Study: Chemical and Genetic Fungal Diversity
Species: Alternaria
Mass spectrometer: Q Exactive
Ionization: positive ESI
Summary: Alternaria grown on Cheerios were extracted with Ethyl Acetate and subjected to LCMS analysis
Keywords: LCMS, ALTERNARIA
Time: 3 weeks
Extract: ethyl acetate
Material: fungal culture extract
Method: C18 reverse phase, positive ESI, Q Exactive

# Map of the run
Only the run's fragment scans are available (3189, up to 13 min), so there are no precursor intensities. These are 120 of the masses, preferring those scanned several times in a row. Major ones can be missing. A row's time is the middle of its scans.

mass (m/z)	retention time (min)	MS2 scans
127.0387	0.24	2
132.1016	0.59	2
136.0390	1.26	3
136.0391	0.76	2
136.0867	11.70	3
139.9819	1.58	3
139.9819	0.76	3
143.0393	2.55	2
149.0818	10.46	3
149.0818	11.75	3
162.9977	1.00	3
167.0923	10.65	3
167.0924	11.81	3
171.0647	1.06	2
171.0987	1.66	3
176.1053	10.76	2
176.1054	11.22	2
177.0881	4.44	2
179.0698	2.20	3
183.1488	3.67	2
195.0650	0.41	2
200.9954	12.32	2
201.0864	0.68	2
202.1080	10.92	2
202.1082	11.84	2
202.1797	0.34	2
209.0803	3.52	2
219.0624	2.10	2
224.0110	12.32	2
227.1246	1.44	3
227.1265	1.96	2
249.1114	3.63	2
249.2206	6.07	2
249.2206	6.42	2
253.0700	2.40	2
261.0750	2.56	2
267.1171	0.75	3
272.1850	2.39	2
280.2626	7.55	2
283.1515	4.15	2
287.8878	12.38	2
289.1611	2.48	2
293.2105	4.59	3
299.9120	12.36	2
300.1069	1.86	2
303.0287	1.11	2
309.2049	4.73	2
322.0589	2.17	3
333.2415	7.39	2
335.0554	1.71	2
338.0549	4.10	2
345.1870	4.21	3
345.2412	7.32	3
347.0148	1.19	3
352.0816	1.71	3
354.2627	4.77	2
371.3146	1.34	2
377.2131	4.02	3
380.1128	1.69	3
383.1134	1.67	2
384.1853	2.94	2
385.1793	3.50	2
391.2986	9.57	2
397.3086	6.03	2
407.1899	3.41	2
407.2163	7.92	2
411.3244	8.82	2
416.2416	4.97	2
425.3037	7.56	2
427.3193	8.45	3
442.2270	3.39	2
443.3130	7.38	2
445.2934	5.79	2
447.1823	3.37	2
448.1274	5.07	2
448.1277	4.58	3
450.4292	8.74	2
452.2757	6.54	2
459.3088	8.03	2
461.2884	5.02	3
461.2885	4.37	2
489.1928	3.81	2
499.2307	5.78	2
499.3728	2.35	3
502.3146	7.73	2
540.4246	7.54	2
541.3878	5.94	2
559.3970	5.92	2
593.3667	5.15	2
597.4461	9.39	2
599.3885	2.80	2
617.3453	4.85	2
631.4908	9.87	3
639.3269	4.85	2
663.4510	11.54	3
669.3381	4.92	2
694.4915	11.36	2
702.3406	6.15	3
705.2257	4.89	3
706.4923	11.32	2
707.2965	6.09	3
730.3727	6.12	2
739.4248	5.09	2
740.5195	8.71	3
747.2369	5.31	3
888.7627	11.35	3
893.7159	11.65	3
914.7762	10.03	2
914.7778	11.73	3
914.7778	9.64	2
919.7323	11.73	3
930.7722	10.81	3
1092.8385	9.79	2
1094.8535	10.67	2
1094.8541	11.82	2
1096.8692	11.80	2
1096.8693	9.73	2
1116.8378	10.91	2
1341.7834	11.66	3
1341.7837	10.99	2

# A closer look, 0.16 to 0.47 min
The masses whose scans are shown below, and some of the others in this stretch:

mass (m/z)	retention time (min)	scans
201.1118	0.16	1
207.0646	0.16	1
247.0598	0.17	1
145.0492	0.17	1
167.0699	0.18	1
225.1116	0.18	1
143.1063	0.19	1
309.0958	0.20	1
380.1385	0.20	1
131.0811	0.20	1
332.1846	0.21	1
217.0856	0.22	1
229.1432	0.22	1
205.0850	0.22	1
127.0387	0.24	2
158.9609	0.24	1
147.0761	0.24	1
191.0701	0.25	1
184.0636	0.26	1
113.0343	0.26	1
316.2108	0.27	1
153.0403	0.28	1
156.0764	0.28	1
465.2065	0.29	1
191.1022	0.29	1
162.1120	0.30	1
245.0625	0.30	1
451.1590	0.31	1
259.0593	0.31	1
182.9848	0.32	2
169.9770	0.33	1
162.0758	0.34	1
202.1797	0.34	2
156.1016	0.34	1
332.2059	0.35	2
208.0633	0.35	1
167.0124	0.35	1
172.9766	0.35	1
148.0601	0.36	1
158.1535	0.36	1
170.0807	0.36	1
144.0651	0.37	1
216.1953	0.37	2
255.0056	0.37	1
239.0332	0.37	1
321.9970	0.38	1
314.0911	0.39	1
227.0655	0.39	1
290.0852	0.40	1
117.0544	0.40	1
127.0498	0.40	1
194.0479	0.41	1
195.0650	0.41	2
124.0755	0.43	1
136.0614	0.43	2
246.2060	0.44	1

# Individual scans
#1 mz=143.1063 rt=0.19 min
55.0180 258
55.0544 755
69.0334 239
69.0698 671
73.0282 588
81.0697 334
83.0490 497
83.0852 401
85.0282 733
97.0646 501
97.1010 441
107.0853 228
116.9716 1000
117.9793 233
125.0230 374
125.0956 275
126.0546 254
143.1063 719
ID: Neutral losses: H2O to 125.0956, CH2O2 to 97.1010, C2H6O to 97.0646, C2H4O2 to 83.0852. Fragments with one fitting formula: 125.0956 C8H13O+, 97.1010 C7H13+, 97.0646 C6H9O+, 85.0282 C4H5O2+, 83.0852 C6H11+, 83.0490 C5H7O+, 81.0697 C6H9+, 73.0282 C3H5O2+, 69.0698 C5H9+, 69.0334 C4H5O+, 55.0544 C4H7+, 55.0180 C3H3O+.

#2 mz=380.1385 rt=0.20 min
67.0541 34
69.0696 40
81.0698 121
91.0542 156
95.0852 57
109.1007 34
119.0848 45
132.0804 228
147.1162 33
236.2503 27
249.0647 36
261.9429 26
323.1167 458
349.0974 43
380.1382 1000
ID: Likely Benzomalvin B, CN1C(=O)c2ccccc2-n2c(nc3ccccc3c2=O)C1=Cc1ccccc1 (C24H17N3O2, [M+H]+).
Candidates for C24H17N3O2 [M+H]+, with the chance of each: Benzomalvin B, CN1C(=O)c2ccccc2-n2c(nc3ccccc3c2=O)C1=Cc1ccccc1 81%; other 19%
Assigned peaks: 67.0541 C5H7+; 81.0698 C6H9+; 91.0542 C7H7+ benzyl/tropylium; 132.0804 C9H10N+; 249.0647 C15H9N2O2+; 323.1167 C22H15N2O+; 349.0974 C23H13N2O2+; 380.1382 C24H18N3O2+ precursor

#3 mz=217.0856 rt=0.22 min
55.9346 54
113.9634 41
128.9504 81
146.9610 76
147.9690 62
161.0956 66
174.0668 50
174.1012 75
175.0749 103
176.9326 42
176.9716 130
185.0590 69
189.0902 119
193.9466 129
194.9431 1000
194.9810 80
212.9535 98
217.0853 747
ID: The ion is C13H13O3+. A better scan would help confirm this. Much of the strong signal is not assigned to this ion.

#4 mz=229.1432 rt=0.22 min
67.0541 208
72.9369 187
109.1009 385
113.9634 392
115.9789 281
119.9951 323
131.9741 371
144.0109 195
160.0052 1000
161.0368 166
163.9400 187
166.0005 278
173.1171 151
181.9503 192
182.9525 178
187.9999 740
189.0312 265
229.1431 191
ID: Fragments with one fitting formula: 173.1171 C9H17O3+, 109.1009 C8H13+, 67.0541 C5H7+.

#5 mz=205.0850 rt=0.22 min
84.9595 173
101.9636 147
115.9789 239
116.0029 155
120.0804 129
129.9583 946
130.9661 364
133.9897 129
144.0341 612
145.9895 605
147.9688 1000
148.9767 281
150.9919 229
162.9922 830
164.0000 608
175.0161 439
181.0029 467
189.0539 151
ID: Not annotated.

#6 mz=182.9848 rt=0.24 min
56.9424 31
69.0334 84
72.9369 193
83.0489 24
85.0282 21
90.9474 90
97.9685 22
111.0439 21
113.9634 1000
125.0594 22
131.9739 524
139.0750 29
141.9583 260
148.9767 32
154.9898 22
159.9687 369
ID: Likely inorganic or metal-containing ion.

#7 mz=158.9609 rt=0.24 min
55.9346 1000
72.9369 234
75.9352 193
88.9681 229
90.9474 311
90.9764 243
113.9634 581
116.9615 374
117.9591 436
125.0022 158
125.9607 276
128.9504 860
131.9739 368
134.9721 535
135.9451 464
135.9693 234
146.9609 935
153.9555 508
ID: Likely inorganic or metal-containing ion.

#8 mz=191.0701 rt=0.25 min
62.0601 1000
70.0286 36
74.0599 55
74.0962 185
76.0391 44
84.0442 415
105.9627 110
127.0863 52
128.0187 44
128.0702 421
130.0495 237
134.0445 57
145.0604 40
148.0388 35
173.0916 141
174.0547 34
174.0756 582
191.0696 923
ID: Tentative composition C11H11O3+. A better scan would help confirm this. Much of the strong signal is not assigned to this ion.

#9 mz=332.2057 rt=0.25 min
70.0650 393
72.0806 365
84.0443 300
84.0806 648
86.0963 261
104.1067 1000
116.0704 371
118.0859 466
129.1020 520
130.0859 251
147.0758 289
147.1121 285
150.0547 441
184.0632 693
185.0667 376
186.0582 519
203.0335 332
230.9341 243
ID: Tentative composition C16H30NO6+. A better scan would help confirm this.

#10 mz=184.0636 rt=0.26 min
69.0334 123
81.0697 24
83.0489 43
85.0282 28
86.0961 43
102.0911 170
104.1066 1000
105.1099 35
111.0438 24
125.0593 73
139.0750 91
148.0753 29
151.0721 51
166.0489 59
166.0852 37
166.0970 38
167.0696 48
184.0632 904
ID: Likely choline sulfate, C[N+](C)(C)CCOS(=O)(=O)[O-] (C5H13NO4S, [M+H]+). A better scan would help confirm this.
Candidates for C5H13NO4S [M+H]+, with the chance of each: choline sulfate, C[N+](C)(C)CCOS(=O)(=O)[O-] 78%; other 22%
Assigned peaks: 69.0334 C4H5O+; 83.0489 C5H7O+; 86.0961 C5H12N+; 102.0911 C5H12NO+; 104.1066 C5H14NO+ choline; 184.0632 C5H14NO4S+ precursor

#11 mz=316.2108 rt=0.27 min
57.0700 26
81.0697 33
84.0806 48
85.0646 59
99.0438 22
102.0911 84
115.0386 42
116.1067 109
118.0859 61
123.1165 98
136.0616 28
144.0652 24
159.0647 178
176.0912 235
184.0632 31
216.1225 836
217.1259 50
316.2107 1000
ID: Tentatively COC(=O)CCC(=O)OCCN1C(C)(C)CC(O)CC1(C)C (C16H29NO5, [M+H]+).
Candidates for C16H29NO5 [M+H]+, with the chance of each: COC(=O)CCC(=O)OCCN1C(C)(C)CC(O)CC1(C)C 64%; C=C(CC(=O)OC)OOCCN1C(C)(C)CC(O)CC1(C)C 6%; COC(=O)CCC(=O)OCCN1C(C)(C)CCC(O)C1(C)C 3%; other 27%
Assigned peaks: 84.0806 C5H10N+; 85.0646 C5H9O+; 102.0911 C5H12NO+; 115.0386 C5H7O3+; 116.1067 C6H14NO+; 118.0859 C5H12NO2+; 123.1165 C9H15+; 159.0647 C7H11O4+; 176.0912 C7H14NO4+; 216.1225 C10H18NO4+; 316.2107 C16H30NO5+ precursor

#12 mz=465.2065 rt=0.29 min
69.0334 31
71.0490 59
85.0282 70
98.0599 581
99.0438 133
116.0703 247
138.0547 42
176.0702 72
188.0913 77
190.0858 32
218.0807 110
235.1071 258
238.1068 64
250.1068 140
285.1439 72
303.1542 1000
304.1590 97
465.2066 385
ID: [M+H]+ of C19H32N2O11; a weak lead is COC1=C(NC(CCC(N)=O)COC2OC(CO)C(O)C(O)C2O)CC(O)(CO)CC1=O or something close to it.
Candidates for C19H32N2O11 [M+H]+, with the chance of each: COC1=C(NC(CCC(N)=O)COC2OC(CO)C(O)C(O)C2O)CC(O)(CO)CC1=O 26%; COC1=C(NC(CCC(N)=O)COC2C(CO)OC(O)C(O)C2O)CC(O)(CO)CC1=O 13%; other 61%
Assigned peaks: 71.0490 C4H7O+; 85.0282 C4H5O2+; 98.0599 C5H8NO+; 99.0438 C5H7O2+; 116.0703 C5H10NO2+; 138.0547 C7H8NO2+; 176.0702 C10H10NO2+; 188.0913 C8H14NO4+; 218.0807 C12H12NO3+; 235.1071 C12H15N2O3+; 238.1068 C12H16NO4+; 250.1068 C13H16NO4+; 285.1439 C13H21N2O5+; 303.1542 C13H23N2O6+; 465.2066 C19H33N2O11+ precursor

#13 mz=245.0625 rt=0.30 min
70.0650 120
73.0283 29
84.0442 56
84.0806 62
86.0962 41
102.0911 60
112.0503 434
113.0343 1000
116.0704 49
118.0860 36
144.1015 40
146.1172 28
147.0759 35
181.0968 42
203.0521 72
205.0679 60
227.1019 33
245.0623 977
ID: Formula candidates: C6H9N6O5+, score 0.10. Fragments with one fitting formula: 113.0343 C4H5N2O2+, 112.0503 C4H6N3O+, 84.0442 C4H6NO+, 70.0650 C4H8N+.

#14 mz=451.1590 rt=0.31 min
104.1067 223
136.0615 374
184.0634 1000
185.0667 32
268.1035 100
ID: Fragments with one fitting formula: 136.0615 C5H6N5+, 104.1067 C5H14NO+. Often a marker: 136.0615 (protonated adenine), 104.1067 (choline); isomers are possible.

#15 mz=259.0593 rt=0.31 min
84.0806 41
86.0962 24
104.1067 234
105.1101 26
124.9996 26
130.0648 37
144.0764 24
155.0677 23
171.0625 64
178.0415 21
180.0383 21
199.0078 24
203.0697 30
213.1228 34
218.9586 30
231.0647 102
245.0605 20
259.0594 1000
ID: Neutral losses: CO to 231.0647. Fragments with one fitting formula: 144.0764 C5H10N3O2+, 104.1067 C5H14NO+, 84.0806 C5H10N+. Often a marker: 104.1067 (choline), 84.0806 (lysine or pipecolate immonium); isomers are possible.

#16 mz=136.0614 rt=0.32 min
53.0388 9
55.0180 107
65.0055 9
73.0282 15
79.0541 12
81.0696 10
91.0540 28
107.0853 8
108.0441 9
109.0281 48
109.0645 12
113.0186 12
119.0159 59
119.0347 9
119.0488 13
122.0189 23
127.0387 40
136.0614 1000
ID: Tentative composition C5H6N5+.

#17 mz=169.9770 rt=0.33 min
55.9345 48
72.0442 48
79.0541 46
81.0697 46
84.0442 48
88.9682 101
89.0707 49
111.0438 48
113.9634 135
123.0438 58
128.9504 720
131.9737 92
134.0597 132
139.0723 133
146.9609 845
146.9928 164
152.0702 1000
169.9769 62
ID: Reads as iron adduct ion (FeC4H6N2O2+).

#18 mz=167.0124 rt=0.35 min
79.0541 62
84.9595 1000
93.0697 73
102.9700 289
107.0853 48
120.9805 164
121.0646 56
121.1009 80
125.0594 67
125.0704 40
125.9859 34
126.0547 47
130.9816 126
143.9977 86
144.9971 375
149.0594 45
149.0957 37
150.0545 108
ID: Likely inorganic or metal-containing ion. A better scan would help confirm this.

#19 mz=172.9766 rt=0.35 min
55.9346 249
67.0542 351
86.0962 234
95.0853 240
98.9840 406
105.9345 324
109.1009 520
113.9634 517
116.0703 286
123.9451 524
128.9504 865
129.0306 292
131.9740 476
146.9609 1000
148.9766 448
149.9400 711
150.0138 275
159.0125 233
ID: Likely inorganic or metal-containing ion.

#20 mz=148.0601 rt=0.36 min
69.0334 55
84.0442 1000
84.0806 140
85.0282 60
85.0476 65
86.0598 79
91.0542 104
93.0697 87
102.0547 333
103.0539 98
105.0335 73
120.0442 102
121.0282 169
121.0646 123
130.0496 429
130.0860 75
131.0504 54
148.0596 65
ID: Likely formula C5H9NO4 ([M+H]+, ion C5H10NO4+). A better scan would help confirm this.
Candidates for C5H9NO4 [M+H]+, with the chance of each: glutamic acid, NC(CCC(=O)O)C(=O)O 22%; other 78%
Assigned peaks: 69.0334 C4H5O+; 84.0442 C4H6NO+; 85.0282 C4H5O2+; 86.0598 C4H8NO+; 102.0547 C4H8NO2+; 130.0496 C5H8NO3+; 148.0596 C5H10NO4+ precursor

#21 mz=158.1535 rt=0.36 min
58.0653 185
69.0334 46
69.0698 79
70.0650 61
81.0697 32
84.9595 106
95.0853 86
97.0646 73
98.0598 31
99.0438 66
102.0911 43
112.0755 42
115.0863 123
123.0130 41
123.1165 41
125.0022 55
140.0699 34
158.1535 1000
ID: Tentative composition C9H20NO+.

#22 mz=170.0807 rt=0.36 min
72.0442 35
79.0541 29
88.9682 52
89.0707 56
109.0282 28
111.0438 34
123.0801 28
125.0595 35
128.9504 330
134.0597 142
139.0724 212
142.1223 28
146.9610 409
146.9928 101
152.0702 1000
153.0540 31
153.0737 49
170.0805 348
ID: Likely formula C8H11NO3 ([M+H]+, ion C8H12NO3+).
Candidates for C8H11NO3 [M+H]+, with the chance of each: Norepinephrine, NCC(O)c1ccc(O)c(O)c1 36%; pyridoxine, Cc1ncc(CO)c(CO)c1O 5%; other 59%
Assigned peaks: 134.0597 C8H8NO+; 152.0702 C8H10NO2+; 170.0805 C8H12NO3+ precursor

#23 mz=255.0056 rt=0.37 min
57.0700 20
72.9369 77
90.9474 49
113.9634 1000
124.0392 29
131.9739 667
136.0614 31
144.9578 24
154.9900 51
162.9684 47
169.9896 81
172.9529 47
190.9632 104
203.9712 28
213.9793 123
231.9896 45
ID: Reads as iron adduct ion (FeC8H11N2O4+).

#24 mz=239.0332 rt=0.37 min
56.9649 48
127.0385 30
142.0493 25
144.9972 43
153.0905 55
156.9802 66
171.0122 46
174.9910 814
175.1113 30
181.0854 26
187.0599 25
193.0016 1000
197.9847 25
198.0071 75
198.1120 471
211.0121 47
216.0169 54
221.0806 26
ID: Likely metal adduct ion.

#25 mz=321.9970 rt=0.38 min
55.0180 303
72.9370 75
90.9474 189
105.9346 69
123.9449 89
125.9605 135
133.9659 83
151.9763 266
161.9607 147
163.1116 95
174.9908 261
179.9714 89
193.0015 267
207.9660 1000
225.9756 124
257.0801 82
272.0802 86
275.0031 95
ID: Reads as iron adduct ion (FeC9H14O9+).

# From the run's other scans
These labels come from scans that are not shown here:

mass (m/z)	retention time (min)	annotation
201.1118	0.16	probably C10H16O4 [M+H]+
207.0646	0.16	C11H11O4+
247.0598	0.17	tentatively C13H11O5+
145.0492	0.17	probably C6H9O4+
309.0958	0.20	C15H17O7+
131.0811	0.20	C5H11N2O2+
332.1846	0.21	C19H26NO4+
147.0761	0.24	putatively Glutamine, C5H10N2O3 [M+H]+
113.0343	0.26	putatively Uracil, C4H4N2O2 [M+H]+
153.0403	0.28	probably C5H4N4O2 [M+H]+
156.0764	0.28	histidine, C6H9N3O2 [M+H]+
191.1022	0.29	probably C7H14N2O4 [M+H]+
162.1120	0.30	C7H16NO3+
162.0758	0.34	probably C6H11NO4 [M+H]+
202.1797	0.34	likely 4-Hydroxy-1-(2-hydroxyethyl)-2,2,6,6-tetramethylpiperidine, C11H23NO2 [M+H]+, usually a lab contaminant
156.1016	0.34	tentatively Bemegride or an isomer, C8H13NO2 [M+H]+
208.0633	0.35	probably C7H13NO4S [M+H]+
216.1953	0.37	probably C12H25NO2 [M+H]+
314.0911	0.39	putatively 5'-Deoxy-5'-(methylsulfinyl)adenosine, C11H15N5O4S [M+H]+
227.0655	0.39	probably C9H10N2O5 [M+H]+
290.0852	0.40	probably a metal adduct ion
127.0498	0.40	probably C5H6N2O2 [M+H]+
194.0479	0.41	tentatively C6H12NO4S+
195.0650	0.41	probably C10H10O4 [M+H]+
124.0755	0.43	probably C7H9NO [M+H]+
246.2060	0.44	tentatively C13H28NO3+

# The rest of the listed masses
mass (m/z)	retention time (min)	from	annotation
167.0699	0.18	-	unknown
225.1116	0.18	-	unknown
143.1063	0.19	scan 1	unknown
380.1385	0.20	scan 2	likely Benzomalvin B, C24H17N3O2 [M+H]+
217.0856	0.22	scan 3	probably C13H13O3+ (the spectrum may be mixed)
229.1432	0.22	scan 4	unknown
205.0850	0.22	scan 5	unknown
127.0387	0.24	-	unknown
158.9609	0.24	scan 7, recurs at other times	probably an inorganic or metal-containing ion (perhaps background, or a peak's tail)
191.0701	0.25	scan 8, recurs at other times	tentatively C11H11O3+ (the spectrum may be mixed) (perhaps background, or a peak's tail)
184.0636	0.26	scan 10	likely choline sulfate, C5H13NO4S [M+H]+
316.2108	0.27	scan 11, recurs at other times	tentatively COC(=O)CCC(=O)OCCN1C(C)(C)CC(O)CC1(C)C, C16H29NO5 [M+H]+, usually a lab contaminant (perhaps background, or a peak's tail)
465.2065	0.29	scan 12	tentatively COC1=C(NC(CCC(N)=O)COC2OC(CO)C(O)C(O)C2O)CC(O)(CO)CC1=O or an isomer, C19H32N2O11 [M+H]+
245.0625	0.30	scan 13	unknown
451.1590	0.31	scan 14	unknown
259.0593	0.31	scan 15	unknown
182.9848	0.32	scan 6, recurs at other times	probably an inorganic or metal-containing ion (perhaps background, or a peak's tail)
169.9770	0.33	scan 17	probably an iron adduct ion
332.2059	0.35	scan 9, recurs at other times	tentatively C16H30NO6+ (perhaps background, or a peak's tail)
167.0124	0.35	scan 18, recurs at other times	probably an inorganic or metal-containing ion (perhaps background, or a peak's tail)
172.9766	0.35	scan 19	probably an inorganic or metal-containing ion
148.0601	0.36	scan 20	probably C5H9NO4 [M+H]+
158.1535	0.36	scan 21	tentatively C9H20NO+
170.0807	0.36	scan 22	probably C8H11NO3 [M+H]+
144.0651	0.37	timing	probably [M+H-H2O]+ of the molecule that gives 162.0758 (C6H11NO4)
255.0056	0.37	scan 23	probably an iron adduct ion
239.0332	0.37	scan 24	probably a metal adduct ion
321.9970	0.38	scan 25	probably an iron adduct ion
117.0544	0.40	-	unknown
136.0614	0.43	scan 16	tentatively C5H6N5+

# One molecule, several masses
- At 0.34 min, 2 masses probably come from one molecule, C6H11NO4: 162.0758 [M+H]+ and 144.0651 [M+H-H2O]+.